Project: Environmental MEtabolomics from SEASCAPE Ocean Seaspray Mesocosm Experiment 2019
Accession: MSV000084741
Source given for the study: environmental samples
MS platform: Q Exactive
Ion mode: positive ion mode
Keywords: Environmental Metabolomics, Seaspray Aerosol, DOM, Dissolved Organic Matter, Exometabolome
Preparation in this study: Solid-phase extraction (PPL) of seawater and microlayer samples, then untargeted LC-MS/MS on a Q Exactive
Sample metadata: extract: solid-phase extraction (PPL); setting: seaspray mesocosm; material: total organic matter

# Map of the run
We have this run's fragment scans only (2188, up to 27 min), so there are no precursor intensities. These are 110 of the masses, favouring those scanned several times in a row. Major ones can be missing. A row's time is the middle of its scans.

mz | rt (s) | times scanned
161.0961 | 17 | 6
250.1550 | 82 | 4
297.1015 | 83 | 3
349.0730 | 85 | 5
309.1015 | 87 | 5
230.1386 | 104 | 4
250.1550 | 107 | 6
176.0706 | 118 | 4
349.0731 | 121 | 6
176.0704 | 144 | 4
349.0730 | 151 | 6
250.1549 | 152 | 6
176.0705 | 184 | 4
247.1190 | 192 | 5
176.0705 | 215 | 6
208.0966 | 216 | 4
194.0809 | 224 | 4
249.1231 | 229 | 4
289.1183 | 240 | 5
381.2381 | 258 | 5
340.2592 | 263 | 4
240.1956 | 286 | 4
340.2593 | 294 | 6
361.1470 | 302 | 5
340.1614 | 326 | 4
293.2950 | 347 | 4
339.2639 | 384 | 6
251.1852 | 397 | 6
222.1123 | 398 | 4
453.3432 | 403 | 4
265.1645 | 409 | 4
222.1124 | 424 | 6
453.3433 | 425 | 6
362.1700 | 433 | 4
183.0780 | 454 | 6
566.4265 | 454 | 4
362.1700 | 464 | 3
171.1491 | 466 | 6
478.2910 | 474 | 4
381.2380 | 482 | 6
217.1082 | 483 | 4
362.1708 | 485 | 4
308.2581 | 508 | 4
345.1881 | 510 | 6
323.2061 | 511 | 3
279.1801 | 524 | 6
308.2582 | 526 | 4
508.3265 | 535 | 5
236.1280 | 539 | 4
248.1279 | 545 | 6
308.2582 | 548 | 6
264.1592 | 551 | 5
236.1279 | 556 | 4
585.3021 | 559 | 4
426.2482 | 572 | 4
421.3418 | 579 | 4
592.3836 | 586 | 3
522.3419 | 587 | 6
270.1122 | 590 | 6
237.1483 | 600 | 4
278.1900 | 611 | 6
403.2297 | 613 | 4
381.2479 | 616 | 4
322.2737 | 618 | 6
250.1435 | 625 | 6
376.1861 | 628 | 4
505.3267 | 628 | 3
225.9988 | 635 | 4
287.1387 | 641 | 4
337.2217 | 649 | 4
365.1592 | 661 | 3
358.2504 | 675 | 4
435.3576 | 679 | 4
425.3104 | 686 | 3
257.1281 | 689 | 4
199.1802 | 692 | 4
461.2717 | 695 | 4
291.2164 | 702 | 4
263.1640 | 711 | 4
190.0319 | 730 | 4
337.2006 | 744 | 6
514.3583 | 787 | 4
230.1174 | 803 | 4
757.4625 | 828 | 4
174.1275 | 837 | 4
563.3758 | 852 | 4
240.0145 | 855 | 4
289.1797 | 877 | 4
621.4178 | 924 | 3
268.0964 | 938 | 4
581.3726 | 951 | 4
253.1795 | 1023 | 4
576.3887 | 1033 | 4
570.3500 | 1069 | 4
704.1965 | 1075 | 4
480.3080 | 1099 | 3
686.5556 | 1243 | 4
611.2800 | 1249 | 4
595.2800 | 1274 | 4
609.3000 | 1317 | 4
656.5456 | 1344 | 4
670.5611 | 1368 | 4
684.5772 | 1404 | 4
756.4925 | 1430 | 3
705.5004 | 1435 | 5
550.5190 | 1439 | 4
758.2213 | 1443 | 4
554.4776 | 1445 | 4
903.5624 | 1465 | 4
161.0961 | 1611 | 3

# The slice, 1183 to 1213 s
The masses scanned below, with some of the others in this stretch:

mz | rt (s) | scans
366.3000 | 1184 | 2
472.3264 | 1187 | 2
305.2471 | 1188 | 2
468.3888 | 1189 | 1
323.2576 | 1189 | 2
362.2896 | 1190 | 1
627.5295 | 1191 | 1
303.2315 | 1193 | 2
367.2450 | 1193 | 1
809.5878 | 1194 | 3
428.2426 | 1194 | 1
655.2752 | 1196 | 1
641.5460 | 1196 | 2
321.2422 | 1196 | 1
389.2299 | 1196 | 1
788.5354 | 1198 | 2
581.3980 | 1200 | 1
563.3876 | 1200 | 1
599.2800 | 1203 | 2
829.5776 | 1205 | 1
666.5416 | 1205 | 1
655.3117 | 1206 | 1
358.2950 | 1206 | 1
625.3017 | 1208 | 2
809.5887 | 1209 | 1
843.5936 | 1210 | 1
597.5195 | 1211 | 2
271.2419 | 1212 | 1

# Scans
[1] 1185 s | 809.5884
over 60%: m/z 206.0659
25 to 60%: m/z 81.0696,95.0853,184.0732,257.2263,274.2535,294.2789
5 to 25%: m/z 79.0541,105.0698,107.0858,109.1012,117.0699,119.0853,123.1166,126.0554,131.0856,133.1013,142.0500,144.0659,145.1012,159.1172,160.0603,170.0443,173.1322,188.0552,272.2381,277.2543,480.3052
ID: Small ions: 173.1322 C13H17+, 160.0603 C6H10NO4+, 159.1172 C12H15+, 145.1012 C11H13+, 144.0659 C6H10NO3+, 142.0500 C6H8NO3+, 133.1013 C10H13+, 131.0856 C10H11+, 126.0554 C6H8NO2+, 123.1166 C9H15+, 119.0853 C9H11+, 117.0699 C9H9+, 109.1012 C8H13+, 107.0858 C8H11+, 105.0698 C8H9+, 95.0853 C7H11+, 81.0696 C6H9+, 79.0541 C6H7+. No formula scored well. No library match.

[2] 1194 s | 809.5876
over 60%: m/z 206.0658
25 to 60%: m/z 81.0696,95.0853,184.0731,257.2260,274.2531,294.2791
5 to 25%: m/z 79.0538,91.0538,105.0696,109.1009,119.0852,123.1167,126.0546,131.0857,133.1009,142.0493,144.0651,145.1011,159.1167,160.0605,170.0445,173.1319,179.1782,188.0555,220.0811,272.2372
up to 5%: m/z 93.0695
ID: Small ions: 173.1319 C13H17+, 170.0445 C7H8NO4+, 160.0605 C6H10NO4+, 159.1167 C12H15+, 145.1011 C11H13+, 144.0651 C6H10NO3+, 142.0493 C6H8NO3+, 133.1009 C10H13+, 131.0857 C10H11+, 126.0546 C6H8NO2+, 123.1167 C9H15+, 119.0852 C9H11+, 109.1009 C8H13+, 105.0696 C8H9+, 95.0853 C7H11+, 91.0538 C7H7+, 81.0696 C6H9+, 79.0538 C6H7+. No formula scored well. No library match.

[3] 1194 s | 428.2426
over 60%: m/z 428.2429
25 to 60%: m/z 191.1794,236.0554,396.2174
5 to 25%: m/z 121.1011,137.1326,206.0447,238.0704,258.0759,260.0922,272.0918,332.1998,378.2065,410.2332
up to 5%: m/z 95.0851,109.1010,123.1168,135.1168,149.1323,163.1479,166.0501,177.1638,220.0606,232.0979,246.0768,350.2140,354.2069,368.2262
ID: Ion formula C25H34NO5+; adduct and structure open.
Annotated peaks: m/z 95.0851 C7H11+ | m/z 109.1010 C8H13+ | m/z 121.1011 C9H13+ | m/z 123.1168 C9H15+ | m/z 135.1168 C10H15+ | m/z 137.1326 C10H17+ | m/z 149.1323 C11H17+ | m/z 163.1479 C12H19+ | m/z 166.0501 C8H8NO3+ | m/z 177.1638 C13H21+ | m/z 191.1794 C14H23+ | m/z 206.0447 C10H8NO4+ | m/z 220.0606 C11H10NO4+ | m/z 236.0554 C11H10NO5+ | m/z 238.0704 C11H12NO5+ | m/z 246.0768 C13H12NO4+ | m/z 258.0759 C14H12NO4+ | m/z 260.0922 C14H14NO4+ | m/z 272.0918 C15H14NO4+ | m/z 332.1998 C23H26NO+ | m/z 354.2069 C22H28NO3+ (loss of C3H6O2) | m/z 378.2065 C24H28NO3+ | m/z 396.2174 C24H30NO4+ (loss of CH4O) | m/z 410.2332 C25H32NO4+ (loss of H2O) | m/z 428.2429 precursor

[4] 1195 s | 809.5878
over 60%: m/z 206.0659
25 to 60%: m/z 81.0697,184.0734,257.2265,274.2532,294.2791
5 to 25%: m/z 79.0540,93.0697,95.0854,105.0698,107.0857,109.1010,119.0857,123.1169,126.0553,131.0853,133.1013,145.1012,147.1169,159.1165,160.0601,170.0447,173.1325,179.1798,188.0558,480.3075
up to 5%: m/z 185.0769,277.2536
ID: Small ions: 173.1325 C13H17+, 170.0447 C7H8NO4+, 160.0601 C6H10NO4+, 159.1165 C12H15+, 147.1169 C11H15+, 145.1012 C11H13+, 133.1013 C10H13+, 131.0853 C10H11+, 126.0553 C6H8NO2+, 123.1169 C9H15+, 119.0857 C9H11+, 109.1010 C8H13+, 107.0857 C8H11+, 105.0698 C8H9+, 95.0854 C7H11+, 93.0697 C7H9+, 81.0697 C6H9+, 79.0540 C6H7+. No formula scored well. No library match.

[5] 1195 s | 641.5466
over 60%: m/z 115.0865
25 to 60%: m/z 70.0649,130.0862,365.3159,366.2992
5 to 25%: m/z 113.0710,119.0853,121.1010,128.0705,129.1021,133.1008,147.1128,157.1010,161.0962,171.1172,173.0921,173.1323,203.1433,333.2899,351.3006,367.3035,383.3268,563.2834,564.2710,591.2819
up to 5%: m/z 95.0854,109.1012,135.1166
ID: Ion C37H73N2O6+, likely [M+H]+ of C37H72N2O6; structure open. Class: Carboxylic acids and derivatives.
Annotated peaks: m/z 70.0649 C4H8N+ | m/z 95.0854 C7H11+ | m/z 109.1012 C8H13+ | m/z 113.0710 C5H9N2O+ | m/z 115.0865 C5H11N2O+ | m/z 119.0853 C9H11+ | m/z 121.1010 C9H13+ | m/z 128.0705 C6H10NO2+ | m/z 129.1021 C6H13N2O+ | m/z 130.0862 C6H12NO2+ | m/z 133.1008 C10H13+ | m/z 135.1166 C10H15+ | m/z 147.1128 C6H15N2O2+ | m/z 157.1010 C12H13+ | m/z 161.0962 C11H13O+ | m/z 171.1172 C13H15+ | m/z 173.0921 C7H13N2O3+ | m/z 173.1323 C13H17+ | m/z 203.1433 C14H19O+ | m/z 333.2899 C21H37N2O+ | m/z 351.3006 C21H39N2O2+ | m/z 365.3159 C22H41N2O2+ | m/z 366.2992 C22H40NO3+ | m/z 383.3268 C22H43N2O3+

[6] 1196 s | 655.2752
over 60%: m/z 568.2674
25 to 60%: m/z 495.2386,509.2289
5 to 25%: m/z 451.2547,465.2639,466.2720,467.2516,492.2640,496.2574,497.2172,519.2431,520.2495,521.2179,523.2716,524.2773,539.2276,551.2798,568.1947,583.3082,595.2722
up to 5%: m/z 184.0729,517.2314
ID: Tentative composition C36H39N4O8+.
Annotated peaks: m/z 466.2720 C30H34N4O+• | m/z 492.2640 C32H34N3O2+ | m/z 509.2289 C28H33N2O7+ | m/z 517.2314 C30H33N2O6+ | m/z 520.2495 C34H34NO4+ | m/z 524.2773 C32H36N4O3+• | m/z 539.2276 C31H31N4O5+

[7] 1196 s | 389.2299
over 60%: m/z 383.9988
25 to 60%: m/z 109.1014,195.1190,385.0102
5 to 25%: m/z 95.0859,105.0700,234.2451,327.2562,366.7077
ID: Tentative composition C21H34NaO5+. This scan alone may not settle the call.

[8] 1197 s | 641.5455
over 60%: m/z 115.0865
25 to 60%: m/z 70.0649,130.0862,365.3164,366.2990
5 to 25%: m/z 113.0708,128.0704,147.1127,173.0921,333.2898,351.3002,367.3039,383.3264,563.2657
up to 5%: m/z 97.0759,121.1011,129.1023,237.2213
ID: Ion C37H73N2O6+, likely [M+H]+ of C37H72N2O6; structure open. Class: Carboxylic acids and derivatives.
Annotated peaks: m/z 70.0649 C4H8N+ | m/z 97.0759 C5H9N2+ | m/z 113.0708 C5H9N2O+ | m/z 115.0865 C5H11N2O+ | m/z 121.1011 C9H13+ | m/z 128.0704 C6H10NO2+ | m/z 129.1023 C6H13N2O+ | m/z 130.0862 C6H12NO2+ | m/z 147.1127 C6H15N2O2+ | m/z 173.0921 C7H13N2O3+ | m/z 237.2213 C16H29O+ | m/z 333.2898 C21H37N2O+ | m/z 351.3002 C21H39N2O2+ | m/z 365.3164 C22H41N2O2+ | m/z 366.2990 C22H40NO3+ | m/z 383.3264 C22H43N2O3+

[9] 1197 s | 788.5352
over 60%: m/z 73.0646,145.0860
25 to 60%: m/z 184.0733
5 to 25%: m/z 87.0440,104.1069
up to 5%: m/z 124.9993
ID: Small ions: 145.0860 C7H13O3+, 104.1069 C5H14NO+, 87.0440 C4H7O2+, 73.0646 C4H9O+. No formula scored well. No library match.

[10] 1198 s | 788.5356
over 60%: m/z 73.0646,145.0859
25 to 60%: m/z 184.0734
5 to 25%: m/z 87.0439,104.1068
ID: Small ions: 145.0859 C7H13O3+, 104.1068 C5H14NO+, 87.0439 C4H7O2+, 73.0646 C4H9O+. No formula scored well. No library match.

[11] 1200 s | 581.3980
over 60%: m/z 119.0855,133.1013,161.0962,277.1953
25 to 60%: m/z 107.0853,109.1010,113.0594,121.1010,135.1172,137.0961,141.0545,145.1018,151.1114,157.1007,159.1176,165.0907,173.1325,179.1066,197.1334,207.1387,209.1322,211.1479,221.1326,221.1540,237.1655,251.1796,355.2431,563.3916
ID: Ion formula C40H53O3+; adduct and structure open. Another ion of the same compound would help confirm this.
Annotated peaks: m/z 107.0853 C8H11+ | m/z 109.1010 C8H13+ | m/z 113.0594 C6H9O2+ | m/z 119.0855 C9H11+ | m/z 121.1010 C9H13+ | m/z 133.1013 C10H13+ | m/z 135.1172 C10H15+ | m/z 137.0961 C9H13O+ | m/z 141.0545 C7H9O3+ | m/z 145.1018 C11H13+ | m/z 151.1114 C10H15O+ | m/z 157.1007 C12H13+ | m/z 159.1176 C12H15+ | m/z 161.0962 C11H13O+ | m/z 165.0907 C10H13O2+ | m/z 173.1325 C13H17+ | m/z 179.1066 C11H15O2+ | m/z 207.1387 C13H19O2+ | m/z 209.1322 C16H17+ | m/z 211.1479 C16H19+ | m/z 221.1326 C17H17+ | m/z 221.1540 C14H21O2+ | m/z 251.1796 C19H23+ | m/z 277.1953 C21H25+

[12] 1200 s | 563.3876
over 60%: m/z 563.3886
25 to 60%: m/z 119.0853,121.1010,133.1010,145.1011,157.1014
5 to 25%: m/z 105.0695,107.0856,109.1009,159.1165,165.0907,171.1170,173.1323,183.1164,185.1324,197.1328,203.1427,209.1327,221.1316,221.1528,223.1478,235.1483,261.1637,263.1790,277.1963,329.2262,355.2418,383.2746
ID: Ion C40H51O2+, likely [M+H]+ of C40H50O2; structure open. Class: Prenol lipids.
Annotated peaks: m/z 105.0695 C8H9+ | m/z 107.0856 C8H11+ | m/z 109.1009 C8H13+ | m/z 119.0853 C9H11+ | m/z 121.1010 C9H13+ | m/z 133.1010 C10H13+ | m/z 145.1011 C11H13+ | m/z 157.1014 C12H13+ | m/z 159.1165 C12H15+ | m/z 165.0907 C10H13O2+ | m/z 171.1170 C13H15+ | m/z 173.1323 C13H17+ | m/z 183.1164 C14H15+ | m/z 185.1324 C14H17+ | m/z 197.1328 C15H17+ | m/z 203.1427 C14H19O+ | m/z 209.1327 C16H17+ | m/z 221.1316 C17H17+ | m/z 221.1528 C14H21O2+ | m/z 223.1478 C17H19+ | m/z 235.1483 C18H19+ | m/z 261.1637 C20H21+ | m/z 263.1790 C20H23+ | m/z 329.2262 C25H29+ | m/z 355.2418 C27H31+ | m/z 563.3886 precursor

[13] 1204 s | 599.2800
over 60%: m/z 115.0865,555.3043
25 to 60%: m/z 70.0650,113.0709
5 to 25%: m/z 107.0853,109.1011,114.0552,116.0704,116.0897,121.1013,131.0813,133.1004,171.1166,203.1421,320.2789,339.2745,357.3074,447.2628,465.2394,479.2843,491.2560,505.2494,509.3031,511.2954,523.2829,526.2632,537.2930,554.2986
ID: Small ions: 171.1166 C13H15+, 131.0813 C5H11N2O2+, 121.1013 C9H13+, 116.0704 C5H10NO2+, 115.0865 C5H11N2O+, 114.0552 C5H8NO2+, 113.0709 C5H9N2O+, 109.1011 C8H13+, 107.0853 C8H11+, 70.0650 C4H8N+. Often a marker: 70.0650 (proline immonium); isomers are possible. No formula scored well. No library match.

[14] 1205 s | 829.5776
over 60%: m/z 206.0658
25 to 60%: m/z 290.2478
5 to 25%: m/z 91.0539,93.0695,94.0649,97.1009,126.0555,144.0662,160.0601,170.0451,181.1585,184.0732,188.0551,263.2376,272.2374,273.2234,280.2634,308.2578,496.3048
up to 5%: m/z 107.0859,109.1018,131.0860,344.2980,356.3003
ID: Small ions: 170.0451 C7H8NO4+, 160.0601 C6H10NO4+, 97.1009 C7H13+, 94.0649 C6H8N+, 93.0695 C7H9+, 91.0539 C7H7+. No formula scored well. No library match.

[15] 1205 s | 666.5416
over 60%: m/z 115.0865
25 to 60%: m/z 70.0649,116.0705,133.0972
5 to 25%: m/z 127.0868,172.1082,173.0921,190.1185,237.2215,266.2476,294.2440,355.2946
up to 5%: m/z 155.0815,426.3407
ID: Tentative composition C38H72N3O6+.
Annotated peaks: m/z 70.0649 C4H8N+ | m/z 115.0865 C5H11N2O+ | m/z 116.0705 C5H10NO2+ | m/z 127.0868 C6H11N2O+ | m/z 133.0972 C5H13N2O2+ | m/z 155.0815 C7H11N2O2+ | m/z 172.1082 C7H14N3O2+ | m/z 173.0921 C7H13N2O3+ | m/z 190.1185 C7H16N3O3+ | m/z 237.2215 C16H29O+ | m/z 266.2476 C17H32NO+ | m/z 355.2946 C20H39N2O3+

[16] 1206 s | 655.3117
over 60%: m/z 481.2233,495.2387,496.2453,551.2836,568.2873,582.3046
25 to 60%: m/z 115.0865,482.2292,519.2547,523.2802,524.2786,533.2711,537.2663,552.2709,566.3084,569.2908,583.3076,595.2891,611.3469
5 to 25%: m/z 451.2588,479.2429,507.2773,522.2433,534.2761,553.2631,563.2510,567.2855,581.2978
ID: Small ions: 115.0865 C5H11N2O+. No formula scored well. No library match.

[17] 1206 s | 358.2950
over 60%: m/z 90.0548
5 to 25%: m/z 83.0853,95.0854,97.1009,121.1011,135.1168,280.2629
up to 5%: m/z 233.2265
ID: Ion formula C20H40NO4+; adduct and structure open. Class: Carboxylic acids and derivatives.
Annotated peaks: m/z 83.0853 C6H11+ | m/z 90.0548 C3H8NO2+ | m/z 95.0854 C7H11+ | m/z 97.1009 C7H13+ | m/z 121.1011 C9H13+ | m/z 135.1168 C10H15+ | m/z 233.2265 C17H29+ | m/z 280.2629 C18H34NO+ (loss of C2H6O3)

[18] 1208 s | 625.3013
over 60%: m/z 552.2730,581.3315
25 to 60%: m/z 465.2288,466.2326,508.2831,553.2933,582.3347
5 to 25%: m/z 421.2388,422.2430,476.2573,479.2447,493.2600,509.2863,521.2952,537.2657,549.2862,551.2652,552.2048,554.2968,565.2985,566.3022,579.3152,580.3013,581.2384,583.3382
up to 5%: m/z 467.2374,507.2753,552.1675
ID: Ion C36H41N4O6+, likely [M+H]+ of C36H40N4O6; structure open. Class: Tetrapyrroles and derivatives.
Annotated peaks: m/z 421.2388 C28H29N4+ | m/z 465.2288 C29H29N4O2+ | m/z 476.2573 C33H34NO2+ | m/z 479.2447 C30H31N4O2+ | m/z 493.2600 C31H33N4O2+ | m/z 549.2862 C34H37N4O3+ (loss of C2H4O3) | m/z 551.2652 C33H35N4O4+ (loss of C3H6O2) | m/z 552.2730 C35H38NO5+ (loss of CH3N3O) | m/z 566.3022 C35H40N3O4+ (loss of CHNO2) | m/z 581.2384 C33H33N4O6+ (loss of C3H8)
Chance of each structure for C36H40N4O6 [M+H]+: C=CC1=C(C)C2=NC1=CC1=NC(=CC3=C(C)C(=C(O)O)C(=N3)C(CC(=O)OCC)=C3NC(=C2)C(C)C3CCC(=O)O)C(CC)=C1C (0.08) | CCC1=C(C)C2=CC3=C(C=CO)C(C)(O)C(=CC4=NC(=CC5=NC(=CC1=N2)C(C)=C5CCC(=O)OC)C(CCC(=O)OC)=C4C)N3 (0.06) | something else (0.86)

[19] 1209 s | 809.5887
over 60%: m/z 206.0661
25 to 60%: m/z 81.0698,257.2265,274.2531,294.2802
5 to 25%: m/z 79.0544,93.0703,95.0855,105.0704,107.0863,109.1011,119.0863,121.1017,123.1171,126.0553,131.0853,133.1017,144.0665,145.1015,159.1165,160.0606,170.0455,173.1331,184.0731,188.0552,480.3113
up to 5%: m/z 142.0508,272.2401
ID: Small ions: 160.0606 C6H10NO4+, 159.1165 C12H15+, 145.1015 C11H13+, 131.0853 C10H11+, 126.0553 C6H8NO2+, 123.1171 C9H15+, 109.1011 C8H13+, 95.0855 C7H11+, 93.0703 C7H9+, 81.0698 C6H9+, 79.0544 C6H7+. No formula scored well. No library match.

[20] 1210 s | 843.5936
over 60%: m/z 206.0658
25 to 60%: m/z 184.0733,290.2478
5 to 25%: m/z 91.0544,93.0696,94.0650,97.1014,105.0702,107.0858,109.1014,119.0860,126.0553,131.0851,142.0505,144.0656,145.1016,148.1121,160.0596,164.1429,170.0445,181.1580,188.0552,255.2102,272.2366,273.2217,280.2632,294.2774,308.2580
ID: Small ions: 170.0445 C7H8NO4+, 164.1429 C11H18N+, 148.1121 C10H14N+, 145.1016 C11H13+, 144.0656 C6H10NO3+, 131.0851 C10H11+, 126.0553 C6H8NO2+, 109.1014 C8H13+, 107.0858 C8H11+, 105.0702 C8H9+, 97.1014 C7H13+, 94.0650 C6H8N+, 93.0696 C7H9+, 91.0544 C7H7+. No formula scored well. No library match.

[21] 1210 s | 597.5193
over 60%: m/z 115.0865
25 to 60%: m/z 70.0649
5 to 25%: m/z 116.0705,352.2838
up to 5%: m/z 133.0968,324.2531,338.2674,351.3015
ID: Ion C35H69N2O5+, likely [M+H]+ of C35H68N2O5; structure open. Class: Carboxylic acids and derivatives.
Annotated peaks: m/z 70.0649 C4H8N+ | m/z 115.0865 C5H11N2O+ | m/z 116.0705 C5H10NO2+ | m/z 133.0968 C5H13N2O2+ | m/z 324.2531 C19H34NO3+ | m/z 352.2838 C21H38NO3+
Chance of each structure for C35H68N2O5 [M+H]+: CCCCCCCCCCCCC(CC(=O)NC(CCCN)C(=O)O)OC(=O)CCCCCCCCCCCC(C)C (in silico) (0.10) | CC(C)CCCCCCCCCCCC(=O)OC(CCCCCCCCCC(C)C)CC(=O)NC(CCCN)C(=O)O (in silico) (0.05) | CCCCCCCCCCCCCCC(=O)OC(CCCCCCC)CCCCCCC(=O)NC(CCCN)C(=O)O (0.03) | 5-amino-2-(9-undecanoyloxynonadecanoylamino)pentanoic acid, CCCCCCCCCCC(=O)OC(CCCCCCCCCC)CCCCCCCC(=O)NC(CCCN)C(=O)O (0.03) | something else (0.79)

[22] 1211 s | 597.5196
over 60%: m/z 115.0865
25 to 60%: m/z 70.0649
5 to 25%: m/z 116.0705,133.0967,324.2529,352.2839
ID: Ion C35H69N2O5+, likely [M+H]+ of C35H68N2O5; structure open. Class: Carboxylic acids and derivatives.
Annotated peaks: m/z 70.0649 C4H8N+ | m/z 115.0865 C5H11N2O+ | m/z 116.0705 C5H10NO2+ | m/z 133.0967 C5H13N2O2+ | m/z 324.2529 C19H34NO3+ | m/z 352.2839 C21H38NO3+
Chance of each structure for C35H68N2O5 [M+H]+: CCCCCCCCCCCCC(CC(=O)NC(CCCN)C(=O)O)OC(=O)CCCCCCCCCCCC(C)C (in silico) (0.10) | CC(C)CCCCCCCCCCCC(=O)OC(CCCCCCCCCC(C)C)CC(=O)NC(CCCN)C(=O)O (in silico) (0.05) | CCCCCCCCCCCCCCC(=O)OC(CCCCCCC)CCCCCCC(=O)NC(CCCN)C(=O)O (0.03) | 5-amino-2-(9-undecanoyloxynonadecanoylamino)pentanoic acid, CCCCCCCCCCC(=O)OC(CCCCCCCCCC)CCCCCCCC(=O)NC(CCCN)C(=O)O (0.03) | something else (0.79)

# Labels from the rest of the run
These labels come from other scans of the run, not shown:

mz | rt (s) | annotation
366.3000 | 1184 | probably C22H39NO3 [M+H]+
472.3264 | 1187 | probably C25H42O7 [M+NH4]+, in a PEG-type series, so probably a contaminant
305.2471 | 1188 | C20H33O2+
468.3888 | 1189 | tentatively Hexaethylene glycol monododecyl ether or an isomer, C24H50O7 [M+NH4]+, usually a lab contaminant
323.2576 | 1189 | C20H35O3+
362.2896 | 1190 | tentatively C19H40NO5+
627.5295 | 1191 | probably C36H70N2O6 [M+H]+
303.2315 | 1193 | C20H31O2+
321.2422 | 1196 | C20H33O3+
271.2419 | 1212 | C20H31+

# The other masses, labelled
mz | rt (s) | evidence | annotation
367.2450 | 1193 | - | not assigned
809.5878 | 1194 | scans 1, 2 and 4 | not assigned
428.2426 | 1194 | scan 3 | C25H34NO5+
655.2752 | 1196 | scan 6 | tentatively C36H39N4O8+
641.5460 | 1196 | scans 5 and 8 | probably C37H72N2O6 [M+H]+
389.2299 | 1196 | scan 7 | tentatively C21H34NaO5+
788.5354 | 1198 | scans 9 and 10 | not assigned
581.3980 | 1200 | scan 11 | probably C40H53O3+
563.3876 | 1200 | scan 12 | probably C40H50O2 [M+H]+
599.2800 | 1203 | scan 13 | not assigned
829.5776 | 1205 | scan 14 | not assigned
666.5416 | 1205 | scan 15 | tentatively C38H72N3O6+
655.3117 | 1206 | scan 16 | not assigned
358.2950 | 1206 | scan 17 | C20H40NO4+
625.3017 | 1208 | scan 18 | probably C36H40N4O6 [M+H]+
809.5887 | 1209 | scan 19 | not assigned
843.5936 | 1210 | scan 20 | not assigned
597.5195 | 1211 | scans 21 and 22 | probably C35H68N2O5 [M+H]+